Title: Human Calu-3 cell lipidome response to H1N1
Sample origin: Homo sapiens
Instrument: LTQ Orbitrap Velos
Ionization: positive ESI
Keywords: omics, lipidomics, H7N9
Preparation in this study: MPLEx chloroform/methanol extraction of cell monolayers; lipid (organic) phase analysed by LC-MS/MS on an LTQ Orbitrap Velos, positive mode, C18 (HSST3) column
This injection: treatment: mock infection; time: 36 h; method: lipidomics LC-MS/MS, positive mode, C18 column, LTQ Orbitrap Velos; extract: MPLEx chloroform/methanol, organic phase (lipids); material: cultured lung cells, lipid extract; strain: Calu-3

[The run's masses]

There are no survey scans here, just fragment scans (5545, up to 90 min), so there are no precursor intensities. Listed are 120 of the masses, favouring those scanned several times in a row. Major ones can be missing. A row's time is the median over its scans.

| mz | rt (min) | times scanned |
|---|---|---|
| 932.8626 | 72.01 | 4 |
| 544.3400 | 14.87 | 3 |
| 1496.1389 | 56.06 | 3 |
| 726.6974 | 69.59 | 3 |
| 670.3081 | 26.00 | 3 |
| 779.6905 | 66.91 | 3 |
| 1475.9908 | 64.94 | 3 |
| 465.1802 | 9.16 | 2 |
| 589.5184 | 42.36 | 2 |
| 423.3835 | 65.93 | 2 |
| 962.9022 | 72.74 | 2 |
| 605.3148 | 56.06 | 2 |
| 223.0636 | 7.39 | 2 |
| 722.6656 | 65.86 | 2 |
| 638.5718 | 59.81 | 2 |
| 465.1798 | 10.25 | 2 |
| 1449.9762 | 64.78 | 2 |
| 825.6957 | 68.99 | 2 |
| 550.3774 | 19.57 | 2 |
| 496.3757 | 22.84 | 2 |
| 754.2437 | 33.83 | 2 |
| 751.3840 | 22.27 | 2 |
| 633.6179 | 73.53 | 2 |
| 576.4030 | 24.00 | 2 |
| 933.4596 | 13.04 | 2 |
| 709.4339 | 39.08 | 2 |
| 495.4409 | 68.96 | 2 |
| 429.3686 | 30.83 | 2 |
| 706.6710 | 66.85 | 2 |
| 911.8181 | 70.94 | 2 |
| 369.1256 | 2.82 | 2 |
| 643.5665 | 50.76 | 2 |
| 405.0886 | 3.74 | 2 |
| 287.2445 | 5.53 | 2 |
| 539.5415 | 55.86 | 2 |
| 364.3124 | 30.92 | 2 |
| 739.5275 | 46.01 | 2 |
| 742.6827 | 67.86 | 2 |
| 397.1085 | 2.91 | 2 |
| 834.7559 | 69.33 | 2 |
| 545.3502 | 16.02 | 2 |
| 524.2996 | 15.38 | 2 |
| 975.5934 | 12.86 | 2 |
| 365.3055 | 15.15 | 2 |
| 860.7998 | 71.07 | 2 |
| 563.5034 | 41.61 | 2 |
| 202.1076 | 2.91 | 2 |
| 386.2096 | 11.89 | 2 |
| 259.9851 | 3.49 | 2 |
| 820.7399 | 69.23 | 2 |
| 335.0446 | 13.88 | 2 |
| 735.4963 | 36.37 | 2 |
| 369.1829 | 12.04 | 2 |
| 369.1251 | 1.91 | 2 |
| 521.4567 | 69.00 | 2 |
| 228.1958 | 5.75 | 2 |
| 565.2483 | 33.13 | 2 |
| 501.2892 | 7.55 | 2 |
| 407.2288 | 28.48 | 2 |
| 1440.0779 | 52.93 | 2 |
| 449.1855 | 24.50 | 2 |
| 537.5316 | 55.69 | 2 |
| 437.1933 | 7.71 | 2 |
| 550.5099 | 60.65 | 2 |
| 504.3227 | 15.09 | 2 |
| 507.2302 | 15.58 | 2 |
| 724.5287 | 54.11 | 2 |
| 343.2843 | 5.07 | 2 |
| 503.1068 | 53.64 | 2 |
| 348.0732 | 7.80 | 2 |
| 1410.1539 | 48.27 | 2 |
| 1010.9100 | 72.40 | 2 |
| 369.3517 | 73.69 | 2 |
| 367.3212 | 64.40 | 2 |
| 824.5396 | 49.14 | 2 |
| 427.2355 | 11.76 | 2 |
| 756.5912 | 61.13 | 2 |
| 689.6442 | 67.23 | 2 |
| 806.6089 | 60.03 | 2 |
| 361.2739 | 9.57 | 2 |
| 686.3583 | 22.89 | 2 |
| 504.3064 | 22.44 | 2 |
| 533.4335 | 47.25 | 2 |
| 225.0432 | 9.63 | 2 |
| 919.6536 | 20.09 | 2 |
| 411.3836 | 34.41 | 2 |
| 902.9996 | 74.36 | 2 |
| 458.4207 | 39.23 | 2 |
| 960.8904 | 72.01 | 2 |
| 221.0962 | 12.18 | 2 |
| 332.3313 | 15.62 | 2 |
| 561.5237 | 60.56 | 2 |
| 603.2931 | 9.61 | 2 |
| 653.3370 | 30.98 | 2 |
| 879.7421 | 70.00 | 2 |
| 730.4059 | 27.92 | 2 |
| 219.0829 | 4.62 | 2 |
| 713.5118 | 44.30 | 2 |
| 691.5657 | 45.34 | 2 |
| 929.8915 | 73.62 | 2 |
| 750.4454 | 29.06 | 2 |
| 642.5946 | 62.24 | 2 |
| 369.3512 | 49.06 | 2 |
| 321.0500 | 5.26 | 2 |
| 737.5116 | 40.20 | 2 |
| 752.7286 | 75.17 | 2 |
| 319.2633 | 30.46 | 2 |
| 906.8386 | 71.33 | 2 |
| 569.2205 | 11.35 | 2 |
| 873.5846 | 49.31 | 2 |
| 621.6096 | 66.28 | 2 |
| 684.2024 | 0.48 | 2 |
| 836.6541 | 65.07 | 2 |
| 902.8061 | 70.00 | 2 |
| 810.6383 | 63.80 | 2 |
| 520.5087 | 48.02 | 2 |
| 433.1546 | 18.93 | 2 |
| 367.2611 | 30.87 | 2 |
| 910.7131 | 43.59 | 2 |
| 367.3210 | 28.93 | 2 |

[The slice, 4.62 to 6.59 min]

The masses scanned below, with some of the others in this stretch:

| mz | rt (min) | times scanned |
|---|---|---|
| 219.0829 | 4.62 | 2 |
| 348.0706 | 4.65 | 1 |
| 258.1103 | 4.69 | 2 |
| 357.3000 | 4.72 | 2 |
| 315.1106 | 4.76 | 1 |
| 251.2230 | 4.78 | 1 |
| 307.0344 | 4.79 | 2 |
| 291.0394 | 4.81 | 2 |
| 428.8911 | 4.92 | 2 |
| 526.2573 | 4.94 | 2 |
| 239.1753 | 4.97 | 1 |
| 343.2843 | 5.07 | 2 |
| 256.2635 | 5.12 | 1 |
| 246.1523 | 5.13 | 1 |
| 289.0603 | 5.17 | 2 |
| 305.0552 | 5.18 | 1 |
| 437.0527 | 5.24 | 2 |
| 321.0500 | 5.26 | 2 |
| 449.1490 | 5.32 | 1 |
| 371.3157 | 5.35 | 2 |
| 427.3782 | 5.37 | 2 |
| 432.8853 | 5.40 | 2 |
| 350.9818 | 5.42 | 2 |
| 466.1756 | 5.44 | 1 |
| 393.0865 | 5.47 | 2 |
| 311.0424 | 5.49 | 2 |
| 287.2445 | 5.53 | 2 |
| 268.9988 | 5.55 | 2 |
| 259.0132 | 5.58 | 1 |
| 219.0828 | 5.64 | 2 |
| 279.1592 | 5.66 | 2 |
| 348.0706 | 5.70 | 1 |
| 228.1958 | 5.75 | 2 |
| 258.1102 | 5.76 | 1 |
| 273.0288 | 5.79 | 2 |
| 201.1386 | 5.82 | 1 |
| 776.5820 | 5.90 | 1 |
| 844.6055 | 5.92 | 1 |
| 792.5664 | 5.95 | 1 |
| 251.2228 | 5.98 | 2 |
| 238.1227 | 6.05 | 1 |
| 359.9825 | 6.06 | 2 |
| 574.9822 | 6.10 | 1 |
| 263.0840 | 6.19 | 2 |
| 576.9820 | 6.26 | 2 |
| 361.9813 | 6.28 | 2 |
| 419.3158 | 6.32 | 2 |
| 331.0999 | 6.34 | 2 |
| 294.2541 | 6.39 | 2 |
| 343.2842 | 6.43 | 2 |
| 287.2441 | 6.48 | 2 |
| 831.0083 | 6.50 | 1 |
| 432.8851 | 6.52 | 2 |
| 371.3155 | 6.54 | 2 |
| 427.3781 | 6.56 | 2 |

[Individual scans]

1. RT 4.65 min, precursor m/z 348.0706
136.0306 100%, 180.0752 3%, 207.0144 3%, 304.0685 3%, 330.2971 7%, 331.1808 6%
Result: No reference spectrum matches. No confident formula.

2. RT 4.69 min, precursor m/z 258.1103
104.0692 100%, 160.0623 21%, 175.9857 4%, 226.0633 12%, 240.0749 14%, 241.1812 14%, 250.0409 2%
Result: The ion is C8H21NO6P+. A better scan would help confirm this.

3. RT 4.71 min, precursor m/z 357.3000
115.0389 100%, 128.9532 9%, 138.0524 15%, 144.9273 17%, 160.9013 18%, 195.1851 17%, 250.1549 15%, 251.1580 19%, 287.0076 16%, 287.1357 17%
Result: Ion formula probably C21H41O4+.

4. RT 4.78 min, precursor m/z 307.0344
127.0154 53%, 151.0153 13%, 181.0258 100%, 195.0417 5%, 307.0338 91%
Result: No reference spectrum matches. Formula candidates: C7H17O9P2+ 0.83; C9H17KO7P+ 0.09. Top candidate: [M+H]+ of C7H16O9P2. Assuming C7H17O9P2+: peaks explained: 195.0417 C6H12O5P+, 181.0258 C5H10O5P+, 151.0153 C4H8O4P+, 127.0154 C2H8O4P+.

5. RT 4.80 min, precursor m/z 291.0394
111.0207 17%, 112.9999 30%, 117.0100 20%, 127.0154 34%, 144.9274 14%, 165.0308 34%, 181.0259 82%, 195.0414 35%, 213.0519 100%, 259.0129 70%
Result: Likely metal adduct ion. (p = 0.50)

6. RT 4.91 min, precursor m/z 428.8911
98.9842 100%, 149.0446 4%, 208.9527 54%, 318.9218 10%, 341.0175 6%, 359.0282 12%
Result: [M+H]+ of C9H15Cl6O4P; probably Tris(1,3-dichloro-2-propyl) phosphate, O=P(OC(CCl)CCl)(OC(CCl)CCl)OC(CCl)CCl or a near isomer. (p = 0.77).
Annotated peaks: 208.9527 C3H8Cl2O4P+
Candidates for C9H15Cl6O4P [M+H]+, with the chance of each: Tris(1,3-dichloro-2-propyl) phosphate, O=P(OC(CCl)CCl)(OC(CCl)CCl)OC(CCl)CCl: 0.40; something else: 0.60

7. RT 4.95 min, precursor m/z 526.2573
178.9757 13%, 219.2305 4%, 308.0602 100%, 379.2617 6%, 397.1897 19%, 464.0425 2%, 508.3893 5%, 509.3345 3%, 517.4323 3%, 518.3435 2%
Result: The ion is C25H40N3O7S+. A better scan would help confirm this.

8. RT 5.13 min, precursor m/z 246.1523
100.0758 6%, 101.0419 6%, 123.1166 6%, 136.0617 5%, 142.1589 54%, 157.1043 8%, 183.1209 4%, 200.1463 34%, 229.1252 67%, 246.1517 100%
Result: [M+H]+ of C12H23NO2S; best candidate, uncertain: 2-octyl-1,3-thiazolidine-4-carboxylic acid, CCCCCCCCC1NC(C(=O)O)CS1. (p = 0.68).
Annotated peaks: 100.0758 C5H10NO+; 101.0419 C5H9S+; 123.1166 C9H15+; 142.1589 C9H20N+; 157.1043 C9H17S+ (loss of C3H7NO2); 183.1209 C11H19S+ (loss of CH5NO2); 200.1463 C11H22NS+ (loss of CH2O2); 229.1252 C12H21O2S+ (loss of NH3); 246.1517 C12H24NO2S+ precursor
Candidates for C12H23NO2S [M+H]+, with the chance of each: 2-octyl-1,3-thiazolidine-4-carboxylic acid, CCCCCCCCC1NC(C(=O)O)CS1: 0.68; something else: 0.32

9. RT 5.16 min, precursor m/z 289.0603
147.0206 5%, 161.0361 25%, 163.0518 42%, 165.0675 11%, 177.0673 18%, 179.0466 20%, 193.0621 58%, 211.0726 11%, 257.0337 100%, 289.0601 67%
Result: Likely calcium adduct ion: CaC11H16NO4Na+. (p = 0.57)

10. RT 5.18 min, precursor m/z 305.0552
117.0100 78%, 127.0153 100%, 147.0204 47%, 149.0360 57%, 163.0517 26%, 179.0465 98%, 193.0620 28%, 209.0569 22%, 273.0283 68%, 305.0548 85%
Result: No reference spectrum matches. Formula candidates: C8H19O8P2+ 0.15. Neutral losses: CH4O to 273.0283.

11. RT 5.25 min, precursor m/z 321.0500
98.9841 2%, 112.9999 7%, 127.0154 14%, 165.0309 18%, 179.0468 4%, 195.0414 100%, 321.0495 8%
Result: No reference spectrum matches. Formula candidates: C8H19O9P2+ 0.74. Top candidate: [M+H]+ of C8H18O9P2. Assuming C8H19O9P2+: peaks explained: 195.0414 C6H12O5P+, 179.0468 C6H12O4P+, 165.0309 C5H10O4P+, 127.0154 C2H8O4P+, 112.9999 CH6O4P+.

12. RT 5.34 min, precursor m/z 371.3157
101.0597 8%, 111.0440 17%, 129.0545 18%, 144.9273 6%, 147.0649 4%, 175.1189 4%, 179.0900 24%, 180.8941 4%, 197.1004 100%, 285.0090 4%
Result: Likely formula C22H42O4 ([M+H]+, ion C22H43O4+). Much of the strong signal is not assigned to this ion.

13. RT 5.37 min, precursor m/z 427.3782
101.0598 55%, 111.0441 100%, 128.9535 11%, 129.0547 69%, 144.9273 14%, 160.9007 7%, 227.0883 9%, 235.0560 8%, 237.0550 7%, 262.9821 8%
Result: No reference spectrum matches. Formula candidates: C26H51O4+ 0.43. By mass alone: 129.0547 C6H9O3+, 111.0441 C6H7O2+, 101.0598 C5H9O2+.

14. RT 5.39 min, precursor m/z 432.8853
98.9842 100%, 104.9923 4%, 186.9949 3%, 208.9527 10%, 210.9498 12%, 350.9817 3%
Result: Likely inorganic or metal-containing ion. (p = 0.80)

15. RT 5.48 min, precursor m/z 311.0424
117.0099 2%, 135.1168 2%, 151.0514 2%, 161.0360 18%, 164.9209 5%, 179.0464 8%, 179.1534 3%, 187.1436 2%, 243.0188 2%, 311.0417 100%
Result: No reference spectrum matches. Formula candidates: C12H12N2O6P+ 0.17.

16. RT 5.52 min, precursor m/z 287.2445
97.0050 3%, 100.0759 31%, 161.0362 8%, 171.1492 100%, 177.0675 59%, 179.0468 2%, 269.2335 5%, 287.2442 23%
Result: Tentatively N1,N12-Diacetylspermine, CC(=O)NCCCNCCCCNCCCNC(C)=O or a related isomer (C14H30N4O2, [M+H]+). (p = 0.52).
Annotated peaks: 100.0759 C5H10NO+; 171.1492 C9H19N2O+; 269.2335 C14H29N4O+ (loss of H2O); 287.2442 C14H31N4O2+ precursor
Candidates for C14H30N4O2 [M+H]+, with the chance of each: N1,N12-Diacetylspermine, CC(=O)NCCCNCCCCNCCCNC(C)=O: 0.43; something else: 0.57

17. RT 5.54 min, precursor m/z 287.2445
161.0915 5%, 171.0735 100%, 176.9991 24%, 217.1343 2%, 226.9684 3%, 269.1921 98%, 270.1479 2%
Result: The ion is C14H31N4O2+. A better scan would help confirm this. Much of the strong signal is not assigned to this ion.

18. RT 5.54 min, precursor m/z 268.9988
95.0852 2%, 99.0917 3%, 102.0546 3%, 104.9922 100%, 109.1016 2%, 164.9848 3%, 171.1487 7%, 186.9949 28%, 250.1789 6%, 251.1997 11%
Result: Likely salt cluster ion: C6H9O6Na4+. (p = 0.97)

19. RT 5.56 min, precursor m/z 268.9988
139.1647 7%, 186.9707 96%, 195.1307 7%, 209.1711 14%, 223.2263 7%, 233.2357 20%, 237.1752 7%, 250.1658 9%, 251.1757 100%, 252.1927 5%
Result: Likely salt cluster ion: C6H9O6Na4+. A better scan would help confirm this. (p = 0.95)

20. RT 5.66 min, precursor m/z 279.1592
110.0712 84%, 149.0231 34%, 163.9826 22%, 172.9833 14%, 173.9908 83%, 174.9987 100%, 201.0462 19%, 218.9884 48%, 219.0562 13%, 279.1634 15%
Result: Ion formula probably C16H23O4+.

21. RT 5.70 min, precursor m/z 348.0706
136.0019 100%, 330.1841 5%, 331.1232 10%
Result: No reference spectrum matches. No confident formula.

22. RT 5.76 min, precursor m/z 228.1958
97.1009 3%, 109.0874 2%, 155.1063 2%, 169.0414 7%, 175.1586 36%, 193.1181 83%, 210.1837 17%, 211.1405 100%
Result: The ion is C13H26NO2+. A better scan would help confirm this. Much of the strong signal is not assigned to this ion.

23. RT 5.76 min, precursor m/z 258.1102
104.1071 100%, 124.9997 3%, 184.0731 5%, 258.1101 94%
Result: The ion is C8H21NO6P+. (p = 1.00).
Annotated peaks: 104.1071 C5H14NO+; 184.0731 C5H15NO4P+ (loss of C3H6O2); 258.1101 C8H21NO6P+ precursor

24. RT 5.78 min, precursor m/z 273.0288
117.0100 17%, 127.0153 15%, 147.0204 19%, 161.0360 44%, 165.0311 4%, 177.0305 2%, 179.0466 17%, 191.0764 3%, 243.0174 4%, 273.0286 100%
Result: Likely metal adduct ion. (p = 0.63)

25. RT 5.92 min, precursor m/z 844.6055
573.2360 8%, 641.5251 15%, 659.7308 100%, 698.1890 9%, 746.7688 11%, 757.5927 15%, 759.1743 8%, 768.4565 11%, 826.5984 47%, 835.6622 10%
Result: Ion formula probably C46H87NO10P+. A better scan would help confirm this. Much of the strong signal is not assigned to this ion.

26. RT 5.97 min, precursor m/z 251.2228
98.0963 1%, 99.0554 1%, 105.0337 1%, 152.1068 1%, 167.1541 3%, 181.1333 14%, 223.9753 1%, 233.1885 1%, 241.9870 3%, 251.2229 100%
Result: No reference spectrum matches. No confident formula. By mass alone: 167.1541 C10H19N2+, 98.0963 C6H12N+.

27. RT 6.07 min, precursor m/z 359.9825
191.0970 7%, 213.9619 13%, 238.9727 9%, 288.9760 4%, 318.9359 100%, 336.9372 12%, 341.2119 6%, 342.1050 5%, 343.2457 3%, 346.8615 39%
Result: Likely inorganic or metal-containing ion. (p = 0.65)

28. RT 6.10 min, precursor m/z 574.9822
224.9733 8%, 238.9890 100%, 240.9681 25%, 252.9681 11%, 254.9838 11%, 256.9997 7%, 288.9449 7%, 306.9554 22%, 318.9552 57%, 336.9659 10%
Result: Likely inorganic or metal-containing ion. (p = 0.65)

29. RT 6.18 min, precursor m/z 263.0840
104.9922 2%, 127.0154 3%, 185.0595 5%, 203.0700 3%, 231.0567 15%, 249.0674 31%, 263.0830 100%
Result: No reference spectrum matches. Formula candidates: C14H16O3P+ 0.23. Neutral losses: CH4O to 231.0567.

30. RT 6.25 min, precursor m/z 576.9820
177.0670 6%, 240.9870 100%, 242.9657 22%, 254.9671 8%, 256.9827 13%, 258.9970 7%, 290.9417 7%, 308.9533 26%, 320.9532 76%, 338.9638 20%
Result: Likely inorganic or metal-containing ion. (p = 0.65)

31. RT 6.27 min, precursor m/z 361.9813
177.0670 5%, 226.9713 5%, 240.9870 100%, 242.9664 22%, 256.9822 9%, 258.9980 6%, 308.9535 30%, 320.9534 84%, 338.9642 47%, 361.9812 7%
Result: Likely inorganic or metal-containing ion. (p = 0.65)

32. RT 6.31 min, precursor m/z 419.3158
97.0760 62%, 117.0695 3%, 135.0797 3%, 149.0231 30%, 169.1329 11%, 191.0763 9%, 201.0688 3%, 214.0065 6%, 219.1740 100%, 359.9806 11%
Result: Ion formula probably C26H43O4+. This spectrum alone may not be enough to confirm it. (p = 0.78).
Annotated peaks: 149.0231 C8H5O3+; 219.1740 C15H23O+

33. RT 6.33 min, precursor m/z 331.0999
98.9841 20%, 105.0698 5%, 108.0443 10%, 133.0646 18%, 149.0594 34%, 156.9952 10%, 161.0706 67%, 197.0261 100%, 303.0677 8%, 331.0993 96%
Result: Likely 4,4'-Sulfonylbis[2-(prop-2-en-1-yl)phenol], C=CCc1cc(S(=O)(=O)c2ccc(O)c(CC=C)c2)ccc1O (C18H18O4S, [M+H]+). (p = 0.73).
Annotated peaks: 105.0698 C8H9+; 133.0646 C9H9O+; 149.0594 C9H9O2+; 156.9952 C6H5O3S+; 197.0261 C9H9O3S+; 303.0677 C16H15O4S+ (loss of C2H4); 331.0993 C18H19O4S+ precursor
Candidates for C18H18O4S [M+H]+, with the chance of each: 4,4'-Sulfonylbis[2-(prop-2-en-1-yl)phenol], C=CCc1cc(S(=O)(=O)c2ccc(O)c(CC=C)c2)ccc1O: 0.73; 1-prop-2-enoxy-4-(4-prop-2-enoxyphenyl)sulfonylbenzene, C=CCOc1ccc(S(=O)(=O)c2ccc(OCC=C)cc2)cc1: 0.07; something else: 0.20

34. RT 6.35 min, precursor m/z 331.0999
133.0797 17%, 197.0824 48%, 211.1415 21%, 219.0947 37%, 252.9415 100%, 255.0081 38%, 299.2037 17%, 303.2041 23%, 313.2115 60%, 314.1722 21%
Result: Ion formula probably C18H19O4S+. A better scan would help confirm this. Much of the strong signal is not assigned to this ion.

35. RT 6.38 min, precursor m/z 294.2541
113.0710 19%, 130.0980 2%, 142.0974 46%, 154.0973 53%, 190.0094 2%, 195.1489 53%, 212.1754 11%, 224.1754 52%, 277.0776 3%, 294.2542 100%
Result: Ion formula probably C17H32N3O+. (p = 0.50).
Annotated peaks: 113.0710 C5H9N2O+; 142.0974 C6H12N3O+; 154.0973 C7H12N3O+; 195.1489 C11H19N2O+ (loss of C6H13N); 212.1754 C11H22N3O+ (loss of C6H10); 224.1754 C12H22N3O+ (loss of C5H10); 294.2542 C17H32N3O+ precursor

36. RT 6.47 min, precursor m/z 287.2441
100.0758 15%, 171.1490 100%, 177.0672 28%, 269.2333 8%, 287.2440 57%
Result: Likely formula C14H30N4O2 ([M+H]+, ion C14H31N4O2+). (p = 0.99).
Annotated peaks: 100.0758 C5H10NO+; 171.1490 C9H19N2O+; 269.2333 C14H29N4O+ (loss of H2O); 287.2440 C14H31N4O2+ precursor
Candidates for C14H30N4O2 [M+H]+, with the chance of each: N1,N12-Diacetylspermine, CC(=O)NCCCNCCCCNCCCNC(C)=O: 0.52; something else: 0.48

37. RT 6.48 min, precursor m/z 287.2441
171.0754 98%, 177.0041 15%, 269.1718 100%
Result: The ion is C14H31N4O2+. A better scan would help confirm this. Much of the strong signal is not assigned to this ion.

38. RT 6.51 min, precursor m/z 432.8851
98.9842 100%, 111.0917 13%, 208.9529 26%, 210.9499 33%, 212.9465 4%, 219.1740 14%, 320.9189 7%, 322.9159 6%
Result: Likely inorganic or metal-containing ion. (p = 0.80)

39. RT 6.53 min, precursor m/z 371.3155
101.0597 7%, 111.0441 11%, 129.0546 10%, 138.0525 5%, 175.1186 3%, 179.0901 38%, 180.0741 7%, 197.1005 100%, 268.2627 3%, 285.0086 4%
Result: Likely formula C22H42O4 ([M+H]+, ion C22H43O4+). Much of the strong signal is not assigned to this ion.

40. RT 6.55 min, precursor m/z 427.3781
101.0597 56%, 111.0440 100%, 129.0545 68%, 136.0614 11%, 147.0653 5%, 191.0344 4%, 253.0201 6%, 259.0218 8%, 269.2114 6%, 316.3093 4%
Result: Likely formula C26H50O4 ([M+H]+, ion C26H51O4+). (p = 0.98).
Annotated peaks: 101.0597 C5H9O2+; 111.0440 C6H7O2+; 129.0545 C6H9O3+; 147.0653 C6H11O4+; 269.2114 C16H29O3+
Candidates for C26H50O4 [M+H]+, with the chance of each: bis(8-methylnonyl) hexanedioate, CC(C)CCCCCCCOC(=O)CCCCC(=O)OCCCCCCCC(C)C: 0.21; didecyl hexanedioate, CCCCCCCCCCOC(=O)CCCCC(=O)OCCCCCCCCCC: 0.08; bis(5-methyl-2-propan-2-ylhexyl) hexanedioate, CC(C)CCC(COC(=O)CCCCC(=O)OCC(CCC(C)C)C(C)C)C(C)C: 0.03; something else: 0.68

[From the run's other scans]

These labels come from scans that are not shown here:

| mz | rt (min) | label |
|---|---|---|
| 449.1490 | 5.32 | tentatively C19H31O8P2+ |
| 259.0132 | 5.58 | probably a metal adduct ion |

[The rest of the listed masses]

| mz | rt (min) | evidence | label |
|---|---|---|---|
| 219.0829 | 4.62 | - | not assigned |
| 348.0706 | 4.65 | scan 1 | not assigned |
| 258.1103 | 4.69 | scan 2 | probably C8H21NO6P+ |
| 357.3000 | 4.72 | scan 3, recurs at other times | tentatively C21H41O4+ (perhaps background, or a peak's tail) |
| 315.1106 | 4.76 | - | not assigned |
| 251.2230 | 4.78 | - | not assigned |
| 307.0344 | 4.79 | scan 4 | not assigned |
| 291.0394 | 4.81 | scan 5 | probably a metal adduct ion |
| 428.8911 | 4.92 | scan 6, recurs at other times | likely Tris(1,3-dichloro-2-propyl) phosphate or an isomer, C9H15Cl6O4P [M+H]+, usually a lab contaminant (perhaps background, or a peak's tail) |
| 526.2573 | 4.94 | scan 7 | probably C25H40N3O7S+ |
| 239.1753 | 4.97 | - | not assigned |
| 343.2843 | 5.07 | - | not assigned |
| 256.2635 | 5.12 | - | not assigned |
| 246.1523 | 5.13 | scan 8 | tentatively 2-octyl-1,3-thiazolidine-4-carboxylic acid, C12H23NO2S [M+H]+ |
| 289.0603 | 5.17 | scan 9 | probably a calcium adduct ion |
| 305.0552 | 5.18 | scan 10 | not assigned |
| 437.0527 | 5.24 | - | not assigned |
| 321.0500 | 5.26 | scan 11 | not assigned |
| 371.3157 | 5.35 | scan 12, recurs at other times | probably C22H42O4 [M+H]+ (the spectrum may be mixed) (perhaps background, or a peak's tail) |
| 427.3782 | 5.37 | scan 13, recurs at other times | not assigned (perhaps background, or a peak's tail) |
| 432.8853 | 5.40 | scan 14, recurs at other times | probably an inorganic or metal-containing ion (perhaps background, or a peak's tail) |
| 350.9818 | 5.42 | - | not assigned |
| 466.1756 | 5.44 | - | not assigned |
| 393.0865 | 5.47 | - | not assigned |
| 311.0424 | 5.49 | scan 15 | not assigned |
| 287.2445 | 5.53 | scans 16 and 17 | tentatively N1,N12-Diacetylspermine or an isomer, C14H30N4O2 [M+H]+ |
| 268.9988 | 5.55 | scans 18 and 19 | probably a salt cluster ion |
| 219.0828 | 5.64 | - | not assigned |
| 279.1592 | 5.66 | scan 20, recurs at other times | tentatively C16H23O4+ (perhaps background, or a peak's tail) |
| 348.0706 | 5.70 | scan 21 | not assigned |
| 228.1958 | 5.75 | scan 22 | probably C13H26NO2+ (the spectrum may be mixed) |
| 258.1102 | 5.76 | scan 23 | C8H21NO6P+ |
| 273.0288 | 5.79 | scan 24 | probably a metal adduct ion |
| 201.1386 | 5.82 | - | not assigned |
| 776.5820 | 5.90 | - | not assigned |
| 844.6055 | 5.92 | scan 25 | tentatively C46H87NO10P+ (the spectrum may be mixed) |
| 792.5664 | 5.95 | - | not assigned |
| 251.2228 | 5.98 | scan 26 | not assigned |
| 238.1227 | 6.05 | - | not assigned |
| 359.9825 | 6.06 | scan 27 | probably an inorganic or metal-containing ion |
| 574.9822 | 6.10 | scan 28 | probably an inorganic or metal-containing ion |
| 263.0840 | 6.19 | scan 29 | not assigned |
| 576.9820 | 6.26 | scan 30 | probably an inorganic or metal-containing ion |
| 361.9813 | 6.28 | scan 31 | probably an inorganic or metal-containing ion |
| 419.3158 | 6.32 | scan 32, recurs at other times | tentatively C26H43O4+ (perhaps background, or a peak's tail) |
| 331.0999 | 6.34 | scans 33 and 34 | likely 4,4'-Sulfonylbis[2-(prop-2-en-1-yl)phenol], C18H18O4S [M+H]+, usually a lab contaminant |
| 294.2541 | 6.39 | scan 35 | tentatively C17H32N3O+ |
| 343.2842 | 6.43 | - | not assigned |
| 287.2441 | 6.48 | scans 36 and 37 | probably C14H30N4O2 [M+H]+ |
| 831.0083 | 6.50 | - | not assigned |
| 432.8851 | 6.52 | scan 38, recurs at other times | probably an inorganic or metal-containing ion (perhaps background, or a peak's tail) |
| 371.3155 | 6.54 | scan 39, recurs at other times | probably C22H42O4 [M+H]+ (the spectrum may be mixed) (perhaps background, or a peak's tail) |
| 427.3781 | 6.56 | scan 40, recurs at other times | probably C26H50O4 [M+H]+ (perhaps background, or a peak's tail) |